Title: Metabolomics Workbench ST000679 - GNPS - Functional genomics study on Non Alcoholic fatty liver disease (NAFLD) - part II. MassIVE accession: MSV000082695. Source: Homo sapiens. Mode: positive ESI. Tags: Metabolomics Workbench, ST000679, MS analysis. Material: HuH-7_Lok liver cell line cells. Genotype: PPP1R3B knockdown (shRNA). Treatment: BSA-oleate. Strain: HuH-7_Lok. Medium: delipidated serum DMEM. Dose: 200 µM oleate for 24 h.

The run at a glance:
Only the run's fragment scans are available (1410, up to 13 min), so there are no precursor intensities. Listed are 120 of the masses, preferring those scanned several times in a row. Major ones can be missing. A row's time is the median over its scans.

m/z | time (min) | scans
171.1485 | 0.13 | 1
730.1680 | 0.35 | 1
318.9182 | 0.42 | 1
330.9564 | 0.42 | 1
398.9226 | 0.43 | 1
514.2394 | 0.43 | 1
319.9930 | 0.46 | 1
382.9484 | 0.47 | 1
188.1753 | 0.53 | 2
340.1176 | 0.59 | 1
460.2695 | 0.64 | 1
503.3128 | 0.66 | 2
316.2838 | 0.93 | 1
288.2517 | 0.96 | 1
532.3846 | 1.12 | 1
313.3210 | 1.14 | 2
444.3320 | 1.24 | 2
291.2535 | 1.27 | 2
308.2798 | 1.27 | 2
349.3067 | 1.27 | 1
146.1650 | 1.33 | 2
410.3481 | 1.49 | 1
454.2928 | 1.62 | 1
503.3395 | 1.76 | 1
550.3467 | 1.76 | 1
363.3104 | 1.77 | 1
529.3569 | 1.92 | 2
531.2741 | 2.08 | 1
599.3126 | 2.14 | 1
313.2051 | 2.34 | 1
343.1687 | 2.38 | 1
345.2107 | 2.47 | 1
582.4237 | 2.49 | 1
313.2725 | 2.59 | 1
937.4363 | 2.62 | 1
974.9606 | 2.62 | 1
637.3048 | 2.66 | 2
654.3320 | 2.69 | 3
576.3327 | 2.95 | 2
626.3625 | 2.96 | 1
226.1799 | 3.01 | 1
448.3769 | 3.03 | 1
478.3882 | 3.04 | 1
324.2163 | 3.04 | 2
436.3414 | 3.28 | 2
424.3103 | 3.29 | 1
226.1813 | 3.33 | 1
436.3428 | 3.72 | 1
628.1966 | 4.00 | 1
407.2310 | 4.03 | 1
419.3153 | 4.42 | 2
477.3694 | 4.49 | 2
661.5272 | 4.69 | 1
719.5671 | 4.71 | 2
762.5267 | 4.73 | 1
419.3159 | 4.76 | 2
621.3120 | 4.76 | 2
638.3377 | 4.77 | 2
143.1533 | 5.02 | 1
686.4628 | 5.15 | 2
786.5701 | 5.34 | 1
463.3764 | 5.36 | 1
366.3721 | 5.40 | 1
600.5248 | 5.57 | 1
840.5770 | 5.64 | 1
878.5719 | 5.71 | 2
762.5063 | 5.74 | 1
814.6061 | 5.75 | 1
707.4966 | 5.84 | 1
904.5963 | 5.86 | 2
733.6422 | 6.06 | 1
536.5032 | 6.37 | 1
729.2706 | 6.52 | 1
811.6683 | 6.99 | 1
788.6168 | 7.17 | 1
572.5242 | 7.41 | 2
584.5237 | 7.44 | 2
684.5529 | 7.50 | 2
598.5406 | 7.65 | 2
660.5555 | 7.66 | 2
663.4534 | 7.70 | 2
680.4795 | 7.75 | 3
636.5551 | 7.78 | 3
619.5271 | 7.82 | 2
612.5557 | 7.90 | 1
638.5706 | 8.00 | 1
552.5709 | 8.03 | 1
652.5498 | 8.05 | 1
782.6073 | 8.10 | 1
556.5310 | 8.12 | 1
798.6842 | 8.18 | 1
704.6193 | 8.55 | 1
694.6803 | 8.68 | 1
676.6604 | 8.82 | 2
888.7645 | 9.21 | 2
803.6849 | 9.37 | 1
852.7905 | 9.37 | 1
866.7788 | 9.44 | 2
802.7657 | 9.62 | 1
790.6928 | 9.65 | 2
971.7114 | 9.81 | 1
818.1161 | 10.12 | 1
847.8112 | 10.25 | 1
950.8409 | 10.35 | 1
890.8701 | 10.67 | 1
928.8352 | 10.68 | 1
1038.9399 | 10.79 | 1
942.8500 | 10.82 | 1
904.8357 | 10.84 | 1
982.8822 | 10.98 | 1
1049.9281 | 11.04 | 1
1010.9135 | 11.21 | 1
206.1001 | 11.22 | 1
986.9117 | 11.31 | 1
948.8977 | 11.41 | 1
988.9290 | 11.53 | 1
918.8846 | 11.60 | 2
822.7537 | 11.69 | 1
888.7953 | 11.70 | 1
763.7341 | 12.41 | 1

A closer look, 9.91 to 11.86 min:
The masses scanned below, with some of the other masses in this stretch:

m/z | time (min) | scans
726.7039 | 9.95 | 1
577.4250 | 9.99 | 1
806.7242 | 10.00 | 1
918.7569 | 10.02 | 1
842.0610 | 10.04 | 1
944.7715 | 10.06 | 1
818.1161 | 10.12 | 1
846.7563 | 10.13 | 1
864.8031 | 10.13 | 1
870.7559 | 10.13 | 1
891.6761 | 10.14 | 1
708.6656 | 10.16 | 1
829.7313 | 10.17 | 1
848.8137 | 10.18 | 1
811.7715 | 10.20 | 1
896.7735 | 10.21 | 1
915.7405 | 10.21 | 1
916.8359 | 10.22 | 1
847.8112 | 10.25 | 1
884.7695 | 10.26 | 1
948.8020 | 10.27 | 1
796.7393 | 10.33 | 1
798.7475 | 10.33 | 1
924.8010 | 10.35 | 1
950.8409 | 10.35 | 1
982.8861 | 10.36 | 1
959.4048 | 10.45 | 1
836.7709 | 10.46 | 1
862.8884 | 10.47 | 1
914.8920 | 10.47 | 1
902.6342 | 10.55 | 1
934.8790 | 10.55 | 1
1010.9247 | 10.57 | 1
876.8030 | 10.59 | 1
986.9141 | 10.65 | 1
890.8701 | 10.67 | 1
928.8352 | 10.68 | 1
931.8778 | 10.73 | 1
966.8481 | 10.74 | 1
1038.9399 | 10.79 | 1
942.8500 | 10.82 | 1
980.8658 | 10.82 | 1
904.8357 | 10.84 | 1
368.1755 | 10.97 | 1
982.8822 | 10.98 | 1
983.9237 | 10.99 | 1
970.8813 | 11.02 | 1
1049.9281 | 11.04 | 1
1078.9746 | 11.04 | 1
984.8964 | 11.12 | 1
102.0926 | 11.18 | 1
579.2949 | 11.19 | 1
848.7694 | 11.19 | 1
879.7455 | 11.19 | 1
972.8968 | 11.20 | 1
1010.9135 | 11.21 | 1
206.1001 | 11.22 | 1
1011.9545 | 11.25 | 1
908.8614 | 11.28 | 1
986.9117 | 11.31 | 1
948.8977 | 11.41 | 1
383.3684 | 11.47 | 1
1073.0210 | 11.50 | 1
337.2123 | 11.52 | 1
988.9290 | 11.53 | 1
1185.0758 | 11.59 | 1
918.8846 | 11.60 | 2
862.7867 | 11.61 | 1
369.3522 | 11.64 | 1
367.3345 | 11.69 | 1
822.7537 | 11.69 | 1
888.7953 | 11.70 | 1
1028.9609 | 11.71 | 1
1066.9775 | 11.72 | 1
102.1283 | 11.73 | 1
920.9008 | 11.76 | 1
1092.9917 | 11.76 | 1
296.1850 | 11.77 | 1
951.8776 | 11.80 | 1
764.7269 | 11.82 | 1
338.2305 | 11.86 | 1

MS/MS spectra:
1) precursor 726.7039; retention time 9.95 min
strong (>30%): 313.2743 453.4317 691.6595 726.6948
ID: C45H92NO5+; most likely C45H88O5 as [M+NH4]+. No structure assigned. Likely class: Glycerolipids.

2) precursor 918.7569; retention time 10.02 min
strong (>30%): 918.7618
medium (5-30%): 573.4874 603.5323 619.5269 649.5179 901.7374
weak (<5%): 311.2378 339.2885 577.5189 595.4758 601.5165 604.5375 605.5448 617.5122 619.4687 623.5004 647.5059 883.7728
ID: [M+NH4]+ of TG 56:9, C59H96O6 (rule-based lipid annotation). Only the total of carbons and double bonds is known.

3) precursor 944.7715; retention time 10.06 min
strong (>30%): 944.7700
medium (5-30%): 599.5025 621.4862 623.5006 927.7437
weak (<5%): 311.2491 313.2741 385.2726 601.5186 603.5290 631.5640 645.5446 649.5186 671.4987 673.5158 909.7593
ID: triacylglycerol; TG 58:10; C61H98O6; [M+NH4]+.

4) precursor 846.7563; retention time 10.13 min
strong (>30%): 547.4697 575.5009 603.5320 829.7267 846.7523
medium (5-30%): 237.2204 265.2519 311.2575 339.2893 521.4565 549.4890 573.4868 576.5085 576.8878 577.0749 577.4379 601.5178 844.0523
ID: Lipid: TG 50:3 (C53H96O6, [M+NH4]+).

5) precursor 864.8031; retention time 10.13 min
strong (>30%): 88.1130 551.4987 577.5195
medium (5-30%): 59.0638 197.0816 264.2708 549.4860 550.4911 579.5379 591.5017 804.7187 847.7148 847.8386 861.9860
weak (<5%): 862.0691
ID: Composition C54H106NO6+; not identified further. Likely class: Glycerolipids.

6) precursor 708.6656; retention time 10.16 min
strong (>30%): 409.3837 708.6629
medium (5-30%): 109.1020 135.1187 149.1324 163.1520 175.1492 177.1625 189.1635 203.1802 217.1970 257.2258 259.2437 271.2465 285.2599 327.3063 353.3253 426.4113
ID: C48H86NO2+; most likely C48H82O2 as [M+NH4]+. No structure assigned.

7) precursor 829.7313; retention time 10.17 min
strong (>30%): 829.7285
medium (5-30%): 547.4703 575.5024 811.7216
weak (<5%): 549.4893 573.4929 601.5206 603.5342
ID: Appears at about the same time as scan 4, and together they fit one molecule, C53H96O6, as [M+NH4]+ there and [M+H]+ here. The ion is then C53H97O6+.

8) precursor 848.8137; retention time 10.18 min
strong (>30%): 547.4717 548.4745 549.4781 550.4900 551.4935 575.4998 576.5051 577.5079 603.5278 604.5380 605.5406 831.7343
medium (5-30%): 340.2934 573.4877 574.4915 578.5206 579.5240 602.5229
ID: Best ion formula, uncertain: C55H107O5+. The selected precursor is its M+1 isotope peak.

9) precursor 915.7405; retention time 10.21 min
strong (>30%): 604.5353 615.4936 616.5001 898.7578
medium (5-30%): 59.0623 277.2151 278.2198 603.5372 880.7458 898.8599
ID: Composition C58H100NaO6+; not identified further. Likely class: Glycerolipids. Another ion of the same compound would help confirm this.

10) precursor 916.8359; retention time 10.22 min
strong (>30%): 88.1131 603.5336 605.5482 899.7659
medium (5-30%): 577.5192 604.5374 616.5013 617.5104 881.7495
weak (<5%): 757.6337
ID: Composition C58H110NO6+; not identified further. Likely class: Glycerolipids.

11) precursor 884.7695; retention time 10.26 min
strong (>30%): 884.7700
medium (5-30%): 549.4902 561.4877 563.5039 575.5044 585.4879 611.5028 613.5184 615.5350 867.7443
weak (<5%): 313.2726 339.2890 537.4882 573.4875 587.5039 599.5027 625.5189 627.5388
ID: Composition C56H102NO6+; not identified further.

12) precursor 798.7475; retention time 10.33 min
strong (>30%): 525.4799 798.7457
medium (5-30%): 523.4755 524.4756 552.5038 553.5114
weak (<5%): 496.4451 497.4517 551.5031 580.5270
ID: Best ion formula, uncertain: C49H98NO6+. The selected precursor is its M+2 isotope peak.

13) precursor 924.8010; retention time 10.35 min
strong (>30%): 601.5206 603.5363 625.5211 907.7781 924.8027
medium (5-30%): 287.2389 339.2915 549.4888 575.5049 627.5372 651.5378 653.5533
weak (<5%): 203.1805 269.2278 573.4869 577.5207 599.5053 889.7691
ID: Composition C59H106NO6+; not identified further.

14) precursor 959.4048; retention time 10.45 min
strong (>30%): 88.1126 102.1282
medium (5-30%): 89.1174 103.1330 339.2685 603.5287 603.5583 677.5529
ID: Fragments with one fitting formula: 102.1282 C6H16N+, 88.1126 C5H14N+. Formula: undetermined. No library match.

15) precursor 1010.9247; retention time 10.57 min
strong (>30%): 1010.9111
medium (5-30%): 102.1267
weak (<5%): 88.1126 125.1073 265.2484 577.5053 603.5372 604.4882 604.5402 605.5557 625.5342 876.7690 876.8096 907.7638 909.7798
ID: Fragments with one fitting formula: 125.1073 C7H13N2+, 102.1267 C6H16N+, 88.1126 C5H14N+. Formula: undetermined. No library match.

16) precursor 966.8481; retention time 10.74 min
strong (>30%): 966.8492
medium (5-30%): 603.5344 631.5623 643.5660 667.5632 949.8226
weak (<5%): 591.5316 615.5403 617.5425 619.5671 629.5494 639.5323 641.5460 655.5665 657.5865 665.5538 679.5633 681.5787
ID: Composition C62H112NO6+; not identified further. Likely class: Glycerolipids.

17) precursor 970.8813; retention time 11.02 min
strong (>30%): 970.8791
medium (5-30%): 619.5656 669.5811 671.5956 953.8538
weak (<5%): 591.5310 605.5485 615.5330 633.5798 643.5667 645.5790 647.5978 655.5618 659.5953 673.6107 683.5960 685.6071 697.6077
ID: [M+NH4]+ of TG 59:4, C62H112O6 (rule-based lipid annotation).

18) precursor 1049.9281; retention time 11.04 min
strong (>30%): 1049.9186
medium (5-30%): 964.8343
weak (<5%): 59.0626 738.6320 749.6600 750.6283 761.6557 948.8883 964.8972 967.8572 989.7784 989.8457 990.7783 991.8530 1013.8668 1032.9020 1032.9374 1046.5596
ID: Best ion formula, uncertain: C67H121N2O6+. Another ion of the same compound would help confirm this.

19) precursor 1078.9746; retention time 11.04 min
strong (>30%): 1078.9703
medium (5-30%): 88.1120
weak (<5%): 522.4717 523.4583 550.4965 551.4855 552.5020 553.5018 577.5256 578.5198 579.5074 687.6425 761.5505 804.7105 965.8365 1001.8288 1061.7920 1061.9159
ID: Best ion formula, uncertain: C70H128NO6+.

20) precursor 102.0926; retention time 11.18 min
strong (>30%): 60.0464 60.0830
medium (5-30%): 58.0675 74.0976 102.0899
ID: Precursor loses CO to 74.0976, C2H2O to 60.0830, C3H6 to 60.0464. Formula: undetermined. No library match.

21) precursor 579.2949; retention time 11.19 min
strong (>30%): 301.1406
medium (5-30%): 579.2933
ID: Best ion formula, uncertain: C32H44NaO8+.

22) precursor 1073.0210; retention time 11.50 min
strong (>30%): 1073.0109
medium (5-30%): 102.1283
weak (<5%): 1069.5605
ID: Best ion formula, uncertain: C69H134NO6+.

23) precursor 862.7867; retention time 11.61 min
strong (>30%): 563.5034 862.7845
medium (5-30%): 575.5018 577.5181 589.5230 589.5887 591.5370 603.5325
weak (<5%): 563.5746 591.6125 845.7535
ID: Composition C54H104NO6+; not identified further.

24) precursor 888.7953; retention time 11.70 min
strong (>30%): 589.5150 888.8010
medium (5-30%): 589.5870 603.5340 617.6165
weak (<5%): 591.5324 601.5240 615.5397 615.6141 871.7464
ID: Best ion formula, uncertain: C56H106NO6+.

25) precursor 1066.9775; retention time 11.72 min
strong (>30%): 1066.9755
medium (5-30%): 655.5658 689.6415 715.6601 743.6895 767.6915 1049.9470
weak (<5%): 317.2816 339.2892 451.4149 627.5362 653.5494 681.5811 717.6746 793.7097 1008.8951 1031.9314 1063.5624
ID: Precursor loses NH3 to 1049.9470. C69H128NO6+; most likely C69H124O6 as [M+NH4]+. No structure assigned.

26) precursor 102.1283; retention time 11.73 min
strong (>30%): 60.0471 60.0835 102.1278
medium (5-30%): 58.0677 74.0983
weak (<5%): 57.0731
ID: Best ion formula, uncertain: C6H16N+. May be an in-source fragment. Much of the strong signal is not assigned to this ion.

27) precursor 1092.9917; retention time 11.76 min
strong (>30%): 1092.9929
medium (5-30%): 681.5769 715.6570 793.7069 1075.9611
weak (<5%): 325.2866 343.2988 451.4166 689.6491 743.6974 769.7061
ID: C71H130NO6+; most likely C71H126O6 as [M+NH4]+. No structure assigned.

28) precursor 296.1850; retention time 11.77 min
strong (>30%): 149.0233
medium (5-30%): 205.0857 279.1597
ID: [M+NH4]+ of C16H22O4; probably Dibutyl phthalate, CCCCOC(=O)c1ccccc1C(=O)OCCCC or a near isomer. Likely class: Benzene and substituted derivatives.
Possible structures for C16H22O4 [M+NH4]+ (probability): 0.45 Dibutyl phthalate, CCCCOC(=O)c1ccccc1C(=O)OCCCC | 0.03 Diisobutyl phthalate, CC(C)COC(=O)c1ccccc1C(=O)OCC(C)C | 0.52 none of these

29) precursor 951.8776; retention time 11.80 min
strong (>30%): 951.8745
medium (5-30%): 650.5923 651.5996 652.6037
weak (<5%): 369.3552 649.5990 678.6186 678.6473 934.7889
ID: Best ion formula, uncertain: C61H116NaO5+.

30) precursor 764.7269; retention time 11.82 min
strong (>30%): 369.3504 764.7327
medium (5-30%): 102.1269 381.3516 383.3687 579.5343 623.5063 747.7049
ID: [M+NH4]+ of C52H90O2; probably SE 28:1/24:2, CCCCCC=CCC=CCCCCCCCCCCCCCC(=O)OC1CCC2(C)C(=CCC3C2CCC2(C)C(C(C)CCC(C)C(C)C)CCC32)C1 or a near isomer.
Possible structures for C52H90O2 [M+NH4]+ (probability): 0.36 SE 28:1/24:2, CCCCCC=CCC=CCCCCCCCCCCCCCC(=O)OC1CCC2(C)C(=CCC3C2CCC2(C)C(C(C)CCC(C)C(C)C)CCC32)C1 | 0.64 none of these

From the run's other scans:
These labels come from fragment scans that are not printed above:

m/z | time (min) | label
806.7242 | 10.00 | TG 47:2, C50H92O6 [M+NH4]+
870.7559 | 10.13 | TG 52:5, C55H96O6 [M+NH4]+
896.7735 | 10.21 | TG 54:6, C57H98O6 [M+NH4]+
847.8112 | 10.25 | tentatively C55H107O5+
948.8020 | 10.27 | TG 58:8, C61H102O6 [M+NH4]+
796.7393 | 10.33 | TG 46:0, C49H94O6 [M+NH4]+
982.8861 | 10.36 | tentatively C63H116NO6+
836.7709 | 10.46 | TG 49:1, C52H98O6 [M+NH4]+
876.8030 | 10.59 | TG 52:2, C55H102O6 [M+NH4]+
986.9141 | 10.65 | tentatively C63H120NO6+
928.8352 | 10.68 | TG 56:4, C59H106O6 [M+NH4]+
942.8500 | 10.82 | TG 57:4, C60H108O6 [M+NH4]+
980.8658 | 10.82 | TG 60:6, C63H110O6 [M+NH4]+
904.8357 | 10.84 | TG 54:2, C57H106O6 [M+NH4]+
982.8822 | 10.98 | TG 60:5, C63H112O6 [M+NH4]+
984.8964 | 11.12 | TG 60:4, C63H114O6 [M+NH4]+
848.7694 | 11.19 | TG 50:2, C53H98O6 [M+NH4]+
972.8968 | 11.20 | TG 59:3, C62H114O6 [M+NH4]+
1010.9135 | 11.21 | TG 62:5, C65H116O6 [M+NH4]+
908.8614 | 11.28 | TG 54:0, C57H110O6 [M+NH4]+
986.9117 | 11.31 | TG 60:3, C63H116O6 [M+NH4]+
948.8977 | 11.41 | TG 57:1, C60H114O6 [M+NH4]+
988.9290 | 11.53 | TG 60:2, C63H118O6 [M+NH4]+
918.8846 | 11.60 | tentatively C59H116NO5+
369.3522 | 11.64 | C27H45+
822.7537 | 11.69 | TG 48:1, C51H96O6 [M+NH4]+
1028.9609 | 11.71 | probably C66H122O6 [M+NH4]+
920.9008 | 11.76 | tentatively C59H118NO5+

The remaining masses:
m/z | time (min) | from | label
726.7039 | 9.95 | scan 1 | probably C45H88O5 [M+NH4]+
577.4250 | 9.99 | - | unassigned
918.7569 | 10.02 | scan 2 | TG 56:9, C59H96O6 [M+NH4]+
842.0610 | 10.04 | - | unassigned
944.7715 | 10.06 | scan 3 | TG 58:10, C61H98O6 [M+NH4]+
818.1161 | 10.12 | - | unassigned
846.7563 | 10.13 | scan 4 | TG 50:3, C53H96O6 [M+NH4]+
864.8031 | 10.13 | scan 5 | C54H106NO6+
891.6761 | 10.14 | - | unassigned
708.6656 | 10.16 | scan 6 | probably C48H82O2 [M+NH4]+
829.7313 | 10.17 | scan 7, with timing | probably [M+H]+ of the molecule that gives 846.7563 (TG 50:3)
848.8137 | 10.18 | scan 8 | perhaps an isotope peak of C55H107O5+
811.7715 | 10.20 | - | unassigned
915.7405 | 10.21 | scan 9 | probably C58H100NaO6+
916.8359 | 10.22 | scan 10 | C58H110NO6+
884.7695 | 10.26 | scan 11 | C56H102NO6+
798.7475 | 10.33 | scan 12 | perhaps an isotope peak of C49H98NO6+
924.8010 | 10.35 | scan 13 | C59H106NO6+
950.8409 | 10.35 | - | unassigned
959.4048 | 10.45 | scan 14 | unassigned
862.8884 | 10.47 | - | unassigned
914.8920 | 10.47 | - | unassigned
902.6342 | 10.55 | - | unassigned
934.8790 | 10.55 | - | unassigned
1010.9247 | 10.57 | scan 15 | unassigned
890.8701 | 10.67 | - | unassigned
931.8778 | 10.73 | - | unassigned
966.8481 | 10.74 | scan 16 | C62H112NO6+
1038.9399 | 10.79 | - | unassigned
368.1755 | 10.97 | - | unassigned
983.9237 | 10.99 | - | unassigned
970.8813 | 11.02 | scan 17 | TG 59:4, C62H112O6 [M+NH4]+
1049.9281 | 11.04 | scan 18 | tentatively C67H121N2O6+
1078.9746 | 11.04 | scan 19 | tentatively C70H128NO6+
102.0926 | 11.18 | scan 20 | unassigned
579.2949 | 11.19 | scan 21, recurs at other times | tentatively C32H44NaO8+ (perhaps background, or a peak's tail)
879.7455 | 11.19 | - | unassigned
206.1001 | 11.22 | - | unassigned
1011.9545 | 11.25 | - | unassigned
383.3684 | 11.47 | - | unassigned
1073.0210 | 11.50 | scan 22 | tentatively C69H134NO6+
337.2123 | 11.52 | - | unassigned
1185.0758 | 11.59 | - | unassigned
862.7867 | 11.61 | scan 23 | C54H104NO6+
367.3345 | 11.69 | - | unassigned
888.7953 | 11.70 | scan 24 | tentatively C56H106NO6+
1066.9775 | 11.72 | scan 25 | probably C69H124O6 [M+NH4]+
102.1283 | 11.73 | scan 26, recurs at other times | tentatively C6H16N+ (the spectrum may be mixed) (perhaps background, or a peak's tail)
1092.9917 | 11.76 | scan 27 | probably C71H126O6 [M+NH4]+
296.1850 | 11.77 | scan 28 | likely Dibutyl phthalate or an isomer, C16H22O4 [M+NH4]+, usually a lab contaminant
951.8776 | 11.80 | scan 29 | tentatively C61H116NaO5+
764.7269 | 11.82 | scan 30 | likely SE 28:1/24:2 or an isomer, C52H90O2 [M+NH4]+
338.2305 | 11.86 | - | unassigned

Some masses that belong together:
- At 10.13 min, 2 masses probably come from one molecule, TG 50:3 (C53H96O6): 846.7563 [M+NH4]+ and 829.7313 [M+H]+.